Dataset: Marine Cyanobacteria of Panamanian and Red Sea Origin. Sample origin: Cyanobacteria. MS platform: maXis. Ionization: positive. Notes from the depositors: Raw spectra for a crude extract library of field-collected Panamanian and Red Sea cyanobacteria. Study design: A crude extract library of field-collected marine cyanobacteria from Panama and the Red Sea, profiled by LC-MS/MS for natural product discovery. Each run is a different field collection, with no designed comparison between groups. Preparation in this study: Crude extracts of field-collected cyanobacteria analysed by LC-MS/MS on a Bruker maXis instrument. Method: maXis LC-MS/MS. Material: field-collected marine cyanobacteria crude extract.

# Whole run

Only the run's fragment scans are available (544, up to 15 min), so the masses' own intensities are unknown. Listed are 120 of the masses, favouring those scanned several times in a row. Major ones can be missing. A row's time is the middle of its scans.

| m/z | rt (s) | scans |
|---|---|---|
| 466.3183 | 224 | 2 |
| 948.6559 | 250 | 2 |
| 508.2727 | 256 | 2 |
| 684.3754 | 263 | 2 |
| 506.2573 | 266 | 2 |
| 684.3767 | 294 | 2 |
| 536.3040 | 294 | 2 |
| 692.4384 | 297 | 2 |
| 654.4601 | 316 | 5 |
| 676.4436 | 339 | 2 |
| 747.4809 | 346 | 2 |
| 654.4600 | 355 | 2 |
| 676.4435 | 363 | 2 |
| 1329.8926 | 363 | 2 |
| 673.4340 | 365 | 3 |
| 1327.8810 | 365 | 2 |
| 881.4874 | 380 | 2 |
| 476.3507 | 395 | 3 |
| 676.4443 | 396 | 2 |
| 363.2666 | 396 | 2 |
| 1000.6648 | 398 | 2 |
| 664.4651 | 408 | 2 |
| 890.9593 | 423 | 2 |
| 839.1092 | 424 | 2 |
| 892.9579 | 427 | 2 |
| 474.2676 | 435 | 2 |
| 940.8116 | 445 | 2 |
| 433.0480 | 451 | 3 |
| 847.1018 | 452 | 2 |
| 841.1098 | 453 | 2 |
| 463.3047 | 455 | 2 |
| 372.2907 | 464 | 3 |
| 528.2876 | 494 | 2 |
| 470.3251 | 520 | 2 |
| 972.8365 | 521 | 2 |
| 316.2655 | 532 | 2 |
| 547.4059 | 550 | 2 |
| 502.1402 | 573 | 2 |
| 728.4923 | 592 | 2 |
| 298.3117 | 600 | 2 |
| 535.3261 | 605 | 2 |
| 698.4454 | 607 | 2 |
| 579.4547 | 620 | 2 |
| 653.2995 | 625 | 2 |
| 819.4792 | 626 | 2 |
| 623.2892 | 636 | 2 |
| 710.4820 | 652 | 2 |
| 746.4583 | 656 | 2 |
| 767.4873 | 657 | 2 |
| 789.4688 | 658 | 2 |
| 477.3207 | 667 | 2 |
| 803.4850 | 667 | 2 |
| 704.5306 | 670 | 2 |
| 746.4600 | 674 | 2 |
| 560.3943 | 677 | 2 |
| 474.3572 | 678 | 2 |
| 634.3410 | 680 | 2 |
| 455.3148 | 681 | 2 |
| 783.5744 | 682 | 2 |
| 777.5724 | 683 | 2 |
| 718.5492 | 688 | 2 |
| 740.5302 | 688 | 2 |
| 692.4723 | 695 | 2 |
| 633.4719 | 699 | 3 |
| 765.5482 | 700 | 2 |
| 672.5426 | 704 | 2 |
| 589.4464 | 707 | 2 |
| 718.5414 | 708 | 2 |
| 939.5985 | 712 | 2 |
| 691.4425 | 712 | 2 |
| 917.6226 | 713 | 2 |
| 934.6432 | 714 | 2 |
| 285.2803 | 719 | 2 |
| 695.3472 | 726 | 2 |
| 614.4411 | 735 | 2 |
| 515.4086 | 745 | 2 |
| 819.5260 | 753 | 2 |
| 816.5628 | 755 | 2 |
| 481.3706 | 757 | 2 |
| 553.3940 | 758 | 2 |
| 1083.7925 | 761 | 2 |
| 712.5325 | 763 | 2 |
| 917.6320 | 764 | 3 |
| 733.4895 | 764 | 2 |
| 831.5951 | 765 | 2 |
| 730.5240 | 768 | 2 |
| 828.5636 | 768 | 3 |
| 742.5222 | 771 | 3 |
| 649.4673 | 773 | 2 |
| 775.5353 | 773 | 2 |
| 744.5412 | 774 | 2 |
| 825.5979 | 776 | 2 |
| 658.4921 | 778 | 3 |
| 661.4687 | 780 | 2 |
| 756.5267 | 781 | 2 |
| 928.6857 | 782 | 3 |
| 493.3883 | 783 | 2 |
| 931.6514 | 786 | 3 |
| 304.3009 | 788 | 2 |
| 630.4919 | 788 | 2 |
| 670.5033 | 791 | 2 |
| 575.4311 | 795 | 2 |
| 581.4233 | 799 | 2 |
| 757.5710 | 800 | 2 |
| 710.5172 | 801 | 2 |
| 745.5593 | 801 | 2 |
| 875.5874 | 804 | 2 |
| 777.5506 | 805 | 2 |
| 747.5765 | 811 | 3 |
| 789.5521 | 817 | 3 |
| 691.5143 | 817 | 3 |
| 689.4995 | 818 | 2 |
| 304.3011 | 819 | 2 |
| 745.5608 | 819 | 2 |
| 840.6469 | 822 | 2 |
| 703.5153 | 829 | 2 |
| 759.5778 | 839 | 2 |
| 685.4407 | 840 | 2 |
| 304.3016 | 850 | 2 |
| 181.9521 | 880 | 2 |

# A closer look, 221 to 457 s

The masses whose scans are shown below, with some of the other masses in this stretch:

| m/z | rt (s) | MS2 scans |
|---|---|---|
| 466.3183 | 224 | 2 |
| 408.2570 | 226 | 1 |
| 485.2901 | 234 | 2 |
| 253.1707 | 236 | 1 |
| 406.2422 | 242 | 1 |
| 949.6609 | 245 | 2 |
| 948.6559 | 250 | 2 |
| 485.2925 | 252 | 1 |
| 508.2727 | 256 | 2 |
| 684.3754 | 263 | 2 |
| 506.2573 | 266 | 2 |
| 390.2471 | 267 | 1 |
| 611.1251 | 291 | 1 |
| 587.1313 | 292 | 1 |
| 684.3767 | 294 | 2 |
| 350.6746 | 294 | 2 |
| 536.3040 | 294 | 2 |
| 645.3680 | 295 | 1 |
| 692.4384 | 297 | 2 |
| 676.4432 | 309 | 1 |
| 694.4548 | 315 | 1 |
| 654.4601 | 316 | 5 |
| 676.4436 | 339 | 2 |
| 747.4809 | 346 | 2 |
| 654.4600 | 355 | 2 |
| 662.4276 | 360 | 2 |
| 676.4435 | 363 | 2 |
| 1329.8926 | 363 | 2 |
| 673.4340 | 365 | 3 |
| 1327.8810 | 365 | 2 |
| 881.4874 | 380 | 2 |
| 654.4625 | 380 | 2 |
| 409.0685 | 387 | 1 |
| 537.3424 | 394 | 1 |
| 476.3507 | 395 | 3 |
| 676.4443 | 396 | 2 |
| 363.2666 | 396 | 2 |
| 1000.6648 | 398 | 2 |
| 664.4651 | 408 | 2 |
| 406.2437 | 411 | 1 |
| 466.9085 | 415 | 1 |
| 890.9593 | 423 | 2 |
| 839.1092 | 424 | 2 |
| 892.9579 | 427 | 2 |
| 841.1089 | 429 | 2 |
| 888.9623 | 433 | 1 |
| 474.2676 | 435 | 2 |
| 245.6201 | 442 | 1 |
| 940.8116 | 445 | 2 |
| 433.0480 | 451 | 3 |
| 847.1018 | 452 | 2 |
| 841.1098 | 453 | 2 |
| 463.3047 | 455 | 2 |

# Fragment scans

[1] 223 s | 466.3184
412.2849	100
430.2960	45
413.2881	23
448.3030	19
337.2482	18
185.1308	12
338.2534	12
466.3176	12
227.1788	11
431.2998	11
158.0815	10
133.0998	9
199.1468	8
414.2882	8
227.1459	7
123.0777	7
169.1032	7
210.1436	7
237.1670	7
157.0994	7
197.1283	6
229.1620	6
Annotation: Neutral losses: 2 H2O to 430.2960, 3 H2O to 412.2849. Peaks explained: 448.3030 C26H42NO5+, 430.2960 C26H40NO4+, 412.2849 C26H38NO3+, 338.2534 C16H36NO6+, 227.1788 C17H23+, 185.1308 C14H17+. [M+H]+ of C26H43NO6, probably glycocholic acid, CC(CCC(=O)NCC(=O)O)C1CCC2C3C(O)CC4CC(O)CCC4(C)C3CC(O)C12C. Class: Steroids and steroid derivatives.
Structure candidates for C26H43NO6 [M+H]+, most likely first: glycocholic acid, CC(CCC(=O)NCC(=O)O)C1CCC2C3C(O)CC4CC(O)CCC4(C)C3CC(O)C12C (0.87); none of these (0.13)

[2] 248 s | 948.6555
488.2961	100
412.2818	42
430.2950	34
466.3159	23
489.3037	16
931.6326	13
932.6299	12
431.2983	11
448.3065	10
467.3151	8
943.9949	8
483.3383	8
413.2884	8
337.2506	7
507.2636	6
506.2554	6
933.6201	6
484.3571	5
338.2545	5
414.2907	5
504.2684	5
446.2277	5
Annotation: Neutral losses: NH3 to 931.6326. Ion formula probably C52H90N3O12+. This ion alone may not settle the call.

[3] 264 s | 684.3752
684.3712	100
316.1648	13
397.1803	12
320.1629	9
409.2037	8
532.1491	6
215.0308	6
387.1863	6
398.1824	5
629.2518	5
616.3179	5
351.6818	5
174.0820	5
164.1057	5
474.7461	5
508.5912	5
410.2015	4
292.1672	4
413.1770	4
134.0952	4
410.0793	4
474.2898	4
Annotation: Neutral losses: C5H8 to 616.3179. Ion formula probably C37H51N5NaO6+.
Structure candidates for C37H51N5O6 [M+Na]+, most likely first: Dragomabin, C#CCCCCC(C)C(=O)N(C)C(Cc1ccccc1)C(=O)NC(C)C(=O)N(C)C(C)C(=O)N(C)C(Cc1ccc(OC)cc1)C(N)=O (0.49); none of these (0.51)

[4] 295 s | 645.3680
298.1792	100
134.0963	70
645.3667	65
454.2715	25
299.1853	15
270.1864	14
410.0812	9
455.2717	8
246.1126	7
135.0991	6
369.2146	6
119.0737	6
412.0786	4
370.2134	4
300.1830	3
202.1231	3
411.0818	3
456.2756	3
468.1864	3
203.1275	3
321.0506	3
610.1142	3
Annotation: Likely formula C37H48N4O6 ([M+H]+, ion C37H49N4O6+). Class: Carboxylic acids and derivatives.

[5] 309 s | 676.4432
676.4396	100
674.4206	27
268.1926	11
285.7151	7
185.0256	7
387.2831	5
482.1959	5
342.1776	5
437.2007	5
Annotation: Ion formula probably C37H59N5NaO5+. This ion alone may not settle the call.

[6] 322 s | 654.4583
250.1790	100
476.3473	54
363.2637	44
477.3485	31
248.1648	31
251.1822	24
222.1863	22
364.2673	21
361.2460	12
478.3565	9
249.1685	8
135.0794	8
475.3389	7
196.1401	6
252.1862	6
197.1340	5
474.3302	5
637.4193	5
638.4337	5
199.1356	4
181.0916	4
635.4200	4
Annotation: Assigned product ions: 248.1648 C15H22NO2+, 222.1863 C14H24NO+, 196.1401 C5H18N5O3+, 135.0794 C9H11O+. Likely formula C37H59N5O5 ([M+H]+, ion C37H60N5O5+). Class: Carboxylic acids and derivatives.
Structure candidates for C37H59N5O5 [M+H]+, most likely first: dragonamide A, C#CCCCCC(C)C(=O)N(C)C(C(=O)N(C)C(C(=O)N(C)C(C(=O)N(C)C(Cc1ccccc1)C(N)=O)C(C)C)C(C)C)C(C)C (0.60); none of these (0.40)

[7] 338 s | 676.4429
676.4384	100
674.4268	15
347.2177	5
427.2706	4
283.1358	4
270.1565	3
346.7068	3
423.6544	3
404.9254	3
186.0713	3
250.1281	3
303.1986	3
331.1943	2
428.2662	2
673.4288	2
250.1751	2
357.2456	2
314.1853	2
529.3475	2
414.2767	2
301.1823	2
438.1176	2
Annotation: Ion formula probably C37H59N5NaO5+. This ion alone may not settle the call.

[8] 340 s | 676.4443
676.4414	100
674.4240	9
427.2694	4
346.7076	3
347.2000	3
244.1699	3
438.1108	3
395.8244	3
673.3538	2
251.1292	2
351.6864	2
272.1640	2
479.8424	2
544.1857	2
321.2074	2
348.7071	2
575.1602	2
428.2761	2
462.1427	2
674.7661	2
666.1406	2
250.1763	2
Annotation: Ion formula probably C37H59N5NaO5+. This ion alone may not settle the call.

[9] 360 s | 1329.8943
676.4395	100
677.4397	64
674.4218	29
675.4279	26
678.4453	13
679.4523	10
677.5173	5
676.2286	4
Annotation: The ion is C74H118N10NaO10+. This ion alone may not settle the call. Much of the strong signal is not assigned to this ion.

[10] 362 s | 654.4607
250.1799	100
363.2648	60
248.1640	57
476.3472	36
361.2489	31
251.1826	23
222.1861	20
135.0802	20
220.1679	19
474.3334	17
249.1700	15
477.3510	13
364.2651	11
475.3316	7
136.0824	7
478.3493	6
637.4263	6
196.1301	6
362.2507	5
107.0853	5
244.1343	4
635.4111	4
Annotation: Likely formula C37H59N5O5 ([M+H]+, ion C37H60N5O5+). Class: Carboxylic acids and derivatives.
Structure candidates, most likely first: dragonamide A, C#CCCCCC(C)C(=O)N(C)C(C(=O)N(C)C(C(=O)N(C)C(C(=O)N(C)C(Cc1ccccc1)C(N)=O)C(C)C)C(C)C)C(C)C as [M+H]+ (0.18); C#CCCCC=C(C)C(=O)N(C)C(C(=O)N(C)C(C(=O)N(C)C(C(=O)N(C)C(C=O)Cc1ccccc1)C(C)C)C(C)C)C(C)C as [M+NH4]+ (in silico) (0.05); none of these (0.77)

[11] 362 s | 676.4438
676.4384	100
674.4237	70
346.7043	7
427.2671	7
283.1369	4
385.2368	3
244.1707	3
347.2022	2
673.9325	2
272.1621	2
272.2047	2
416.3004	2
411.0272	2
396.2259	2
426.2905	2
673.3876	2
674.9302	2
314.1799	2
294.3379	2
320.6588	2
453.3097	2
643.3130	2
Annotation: The ion is C37H59N5NaO5+. This ion alone may not settle the call.

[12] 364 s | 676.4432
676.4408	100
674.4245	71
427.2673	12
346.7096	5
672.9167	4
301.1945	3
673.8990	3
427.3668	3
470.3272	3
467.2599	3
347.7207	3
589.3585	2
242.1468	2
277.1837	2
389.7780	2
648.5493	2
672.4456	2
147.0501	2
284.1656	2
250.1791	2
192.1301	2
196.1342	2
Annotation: The ion is C37H59N5NaO5+. This ion alone may not settle the call.

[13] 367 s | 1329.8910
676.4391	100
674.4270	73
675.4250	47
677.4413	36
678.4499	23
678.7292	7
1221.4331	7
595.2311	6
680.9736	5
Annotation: Ion formula probably C74H118N10NaO10+. This ion alone may not settle the call. Much of the strong signal is not assigned to this ion.

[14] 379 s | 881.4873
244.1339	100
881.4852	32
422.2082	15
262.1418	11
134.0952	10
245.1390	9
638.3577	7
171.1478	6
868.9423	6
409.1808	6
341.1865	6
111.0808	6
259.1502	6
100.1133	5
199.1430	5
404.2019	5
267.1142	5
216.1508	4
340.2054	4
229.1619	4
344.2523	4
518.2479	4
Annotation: Fragments: 134.0952 C9H12N+, 111.0808 C7H11O+. Tentatively Carriebowmide, CCCC1NC(=O)C(C)NC(=O)C(CC(C)C)N(C)C(=O)C(Cc2ccccc2)NC(=O)C(CC[S+](C)[O-])NC(=O)C(Cc2ccccc2)N(C)C(=O)C(C(C)C)OC(=O)C1C or a related isomer (C46H68N6O9S, [M+H]+). Class: Peptidomimetics.
Structure candidates for C46H68N6O9S [M+H]+, most likely first: Carriebowmide, CCCC1NC(=O)C(C)NC(=O)C(CC(C)C)N(C)C(=O)C(Cc2ccccc2)NC(=O)C(CC[S+](C)[O-])NC(=O)C(Cc2ccccc2)N(C)C(=O)C(C(C)C)OC(=O)C1C (0.41); none of these (0.59)

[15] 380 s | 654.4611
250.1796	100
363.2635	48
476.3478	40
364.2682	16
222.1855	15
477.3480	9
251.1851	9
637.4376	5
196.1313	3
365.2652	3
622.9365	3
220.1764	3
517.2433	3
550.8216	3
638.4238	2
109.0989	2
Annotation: Assigned product ions: 637.4376 C37H57N4O5+, 250.1796 C15H24NO2+, 222.1855 C14H24NO+. Tentatively dragonamide A, C#CCCCCC(C)C(=O)N(C)C(C(=O)N(C)C(C(=O)N(C)C(C(=O)N(C)C(Cc1ccccc1)C(N)=O)C(C)C)C(C)C)C(C)C or a related isomer (C37H59N5O5, [M+H]+). Class: Carboxylic acids and derivatives.
Structure candidates for C37H59N5O5 [M+H]+, most likely first: dragonamide A, C#CCCCCC(C)C(=O)N(C)C(C(=O)N(C)C(C(=O)N(C)C(C(=O)N(C)C(Cc1ccccc1)C(N)=O)C(C)C)C(C)C)C(C)C (0.43); none of these (0.57)

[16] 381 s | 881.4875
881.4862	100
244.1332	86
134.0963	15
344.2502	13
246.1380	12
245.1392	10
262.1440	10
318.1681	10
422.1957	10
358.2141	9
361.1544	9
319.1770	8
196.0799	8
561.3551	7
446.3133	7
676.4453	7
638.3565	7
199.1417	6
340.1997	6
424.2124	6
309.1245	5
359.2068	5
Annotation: Tentatively Carriebowmide, CCCC1NC(=O)C(C)NC(=O)C(CC(C)C)N(C)C(=O)C(Cc2ccccc2)NC(=O)C(CC[S+](C)[O-])NC(=O)C(Cc2ccccc2)N(C)C(=O)C(C(C)C)OC(=O)C1C or a related isomer (C46H68N6O9S, [M+H]+). Class: Peptidomimetics. A better scan would help confirm this.
Structure candidates for C46H68N6O9S [M+H]+, most likely first: Carriebowmide, CCCC1NC(=O)C(C)NC(=O)C(CC(C)C)N(C)C(=O)C(Cc2ccccc2)NC(=O)C(CC[S+](C)[O-])NC(=O)C(Cc2ccccc2)N(C)C(=O)C(C(C)C)OC(=O)C1C (0.37); none of these (0.63)

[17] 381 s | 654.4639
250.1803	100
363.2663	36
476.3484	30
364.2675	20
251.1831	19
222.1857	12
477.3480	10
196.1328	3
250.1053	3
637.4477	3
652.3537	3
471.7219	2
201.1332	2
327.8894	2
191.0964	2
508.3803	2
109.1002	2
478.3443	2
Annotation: Tentatively dragonamide A, C#CCCCCC(C)C(=O)N(C)C(C(=O)N(C)C(C(=O)N(C)C(C(=O)N(C)C(Cc1ccccc1)C(N)=O)C(C)C)C(C)C)C(C)C or a related isomer (C37H59N5O5, [M+H]+). Class: Carboxylic acids and derivatives.
Structure candidates for C37H59N5O5 [M+H]+, most likely first: dragonamide A, C#CCCCCC(C)C(=O)N(C)C(C(=O)N(C)C(C(=O)N(C)C(C(=O)N(C)C(Cc1ccccc1)C(N)=O)C(C)C)C(C)C)C(C)C (0.43); none of these (0.57)

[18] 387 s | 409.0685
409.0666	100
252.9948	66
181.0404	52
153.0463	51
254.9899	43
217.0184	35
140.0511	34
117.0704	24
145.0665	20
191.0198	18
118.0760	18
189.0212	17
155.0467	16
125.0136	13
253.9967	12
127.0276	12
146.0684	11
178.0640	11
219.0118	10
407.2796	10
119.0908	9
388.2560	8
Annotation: Likely formula C17H23Cl3N2OS ([M+H]+, ion C17H24Cl3N2OS+).
Structure candidates for C17H23Cl3N2OS [M+H]+, most likely first: Herbamide B, CC(=CC=CCC(C)C(Cl)(Cl)Cl)C(=O)NC(c1nccs1)C(C)C (0.21); none of these (0.79)

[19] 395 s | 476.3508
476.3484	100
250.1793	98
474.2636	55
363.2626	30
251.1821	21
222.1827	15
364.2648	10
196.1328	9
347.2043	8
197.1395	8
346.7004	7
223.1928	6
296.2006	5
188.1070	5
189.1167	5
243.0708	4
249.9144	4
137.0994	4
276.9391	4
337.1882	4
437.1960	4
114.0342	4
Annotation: Peaks explained: 363.2626 C21H35N2O3+, 250.1793 C15H24NO2+. Likely formula C27H45N3O4 ([M+H]+, ion C27H46N3O4+).
Structure candidates for C27H45N3O4 [M+H]+, most likely first: C#CCCCCC(C)C(=O)N(C)C(C(=O)N(C)C(C(=O)N1CCCC1C(C)=O)C(C)C)C(C)C (in silico) (0.21); none of these (0.79)

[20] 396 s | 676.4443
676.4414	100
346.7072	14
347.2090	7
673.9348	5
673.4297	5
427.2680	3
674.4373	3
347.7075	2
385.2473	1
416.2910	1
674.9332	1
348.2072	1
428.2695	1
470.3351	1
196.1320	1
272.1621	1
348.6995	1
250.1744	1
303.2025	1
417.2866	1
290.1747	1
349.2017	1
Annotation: Ion formula probably C37H59N5NaO5+. This ion alone may not settle the call.

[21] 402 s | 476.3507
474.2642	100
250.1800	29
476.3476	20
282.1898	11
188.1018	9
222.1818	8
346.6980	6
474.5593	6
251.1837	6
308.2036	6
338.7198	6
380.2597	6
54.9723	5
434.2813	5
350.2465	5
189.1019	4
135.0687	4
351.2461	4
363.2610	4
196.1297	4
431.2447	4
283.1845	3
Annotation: Ion formula probably C27H46N3O4+. A better scan would help confirm this. Much of the strong signal is not assigned to this ion.

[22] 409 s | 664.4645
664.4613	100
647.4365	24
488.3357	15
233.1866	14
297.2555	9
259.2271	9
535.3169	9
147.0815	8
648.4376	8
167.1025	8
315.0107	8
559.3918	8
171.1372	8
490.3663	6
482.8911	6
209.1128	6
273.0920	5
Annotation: Neutral losses: NH3 to 647.4365. The ion is C34H66NO11+. Class: Benzene and substituted derivatives. A better scan would help confirm this.

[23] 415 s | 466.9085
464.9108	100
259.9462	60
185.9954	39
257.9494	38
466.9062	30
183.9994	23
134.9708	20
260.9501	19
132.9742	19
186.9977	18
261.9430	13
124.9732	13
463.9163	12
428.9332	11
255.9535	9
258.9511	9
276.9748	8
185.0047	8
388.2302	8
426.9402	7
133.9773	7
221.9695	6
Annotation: Likely inorganic or metal-containing ion.

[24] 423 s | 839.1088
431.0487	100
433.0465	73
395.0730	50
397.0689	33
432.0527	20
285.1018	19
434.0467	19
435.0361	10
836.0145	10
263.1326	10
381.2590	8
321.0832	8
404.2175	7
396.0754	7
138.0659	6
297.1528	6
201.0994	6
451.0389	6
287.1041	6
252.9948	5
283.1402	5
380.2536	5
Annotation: Ion formula probably C34H46Cl6N4NaO2S2+.

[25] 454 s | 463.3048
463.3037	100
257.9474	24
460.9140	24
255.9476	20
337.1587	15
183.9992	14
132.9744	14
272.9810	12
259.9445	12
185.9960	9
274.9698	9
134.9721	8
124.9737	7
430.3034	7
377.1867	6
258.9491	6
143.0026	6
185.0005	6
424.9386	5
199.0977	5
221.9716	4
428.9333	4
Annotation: Ion formula probably C27H43O6+. A better scan would help confirm this.

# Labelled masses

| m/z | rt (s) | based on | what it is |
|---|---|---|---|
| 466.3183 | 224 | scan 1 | likely glycocholic acid, C26H43NO6 [M+H]+ |
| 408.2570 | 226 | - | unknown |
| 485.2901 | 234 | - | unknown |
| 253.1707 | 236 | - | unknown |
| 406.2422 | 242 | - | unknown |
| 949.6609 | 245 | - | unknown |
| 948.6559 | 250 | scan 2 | tentatively C52H90N3O12+ |
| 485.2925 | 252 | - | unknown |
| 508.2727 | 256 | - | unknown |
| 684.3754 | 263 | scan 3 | tentatively C37H51N5NaO6+ |
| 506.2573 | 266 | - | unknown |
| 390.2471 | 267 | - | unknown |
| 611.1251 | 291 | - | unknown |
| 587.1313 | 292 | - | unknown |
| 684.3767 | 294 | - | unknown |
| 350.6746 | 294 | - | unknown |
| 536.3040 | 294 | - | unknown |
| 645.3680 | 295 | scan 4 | probably C37H48N4O6 [M+H]+ |
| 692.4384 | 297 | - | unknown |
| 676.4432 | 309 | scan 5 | tentatively C37H59N5NaO5+ |
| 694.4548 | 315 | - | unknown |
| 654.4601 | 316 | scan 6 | probably C37H59N5O5 [M+H]+ |
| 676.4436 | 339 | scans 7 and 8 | tentatively C37H59N5NaO5+ |
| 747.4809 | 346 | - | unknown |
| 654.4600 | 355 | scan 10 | probably C37H59N5O5 [M+H]+ |
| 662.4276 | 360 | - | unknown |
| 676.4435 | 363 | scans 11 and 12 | probably C37H59N5NaO5+ |
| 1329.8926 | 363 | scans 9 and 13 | probably C74H118N10NaO10+ (the spectrum may be mixed) |
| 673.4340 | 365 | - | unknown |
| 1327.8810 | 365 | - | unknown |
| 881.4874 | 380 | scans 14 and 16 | tentatively Carriebowmide or an isomer, C46H68N6O9S [M+H]+ |
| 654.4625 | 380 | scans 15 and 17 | tentatively dragonamide A or an isomer, C37H59N5O5 [M+H]+ |
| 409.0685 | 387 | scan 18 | probably C17H23Cl3N2OS [M+H]+ |
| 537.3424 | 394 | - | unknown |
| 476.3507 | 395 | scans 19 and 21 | probably C27H45N3O4 [M+H]+ |
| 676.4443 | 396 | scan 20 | tentatively C37H59N5NaO5+ |
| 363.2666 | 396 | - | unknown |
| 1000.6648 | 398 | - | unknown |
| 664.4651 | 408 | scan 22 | probably C34H66NO11+ |
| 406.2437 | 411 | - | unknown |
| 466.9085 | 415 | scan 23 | probably an inorganic or metal-containing ion |
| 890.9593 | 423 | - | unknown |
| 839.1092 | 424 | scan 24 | tentatively C34H46Cl6N4NaO2S2+ |
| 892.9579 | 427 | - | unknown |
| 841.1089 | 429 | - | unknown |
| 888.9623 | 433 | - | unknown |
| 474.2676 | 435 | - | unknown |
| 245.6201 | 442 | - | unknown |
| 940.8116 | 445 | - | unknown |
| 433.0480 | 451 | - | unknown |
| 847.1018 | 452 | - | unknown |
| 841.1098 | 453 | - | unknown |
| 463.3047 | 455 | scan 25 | tentatively C27H43O6+ |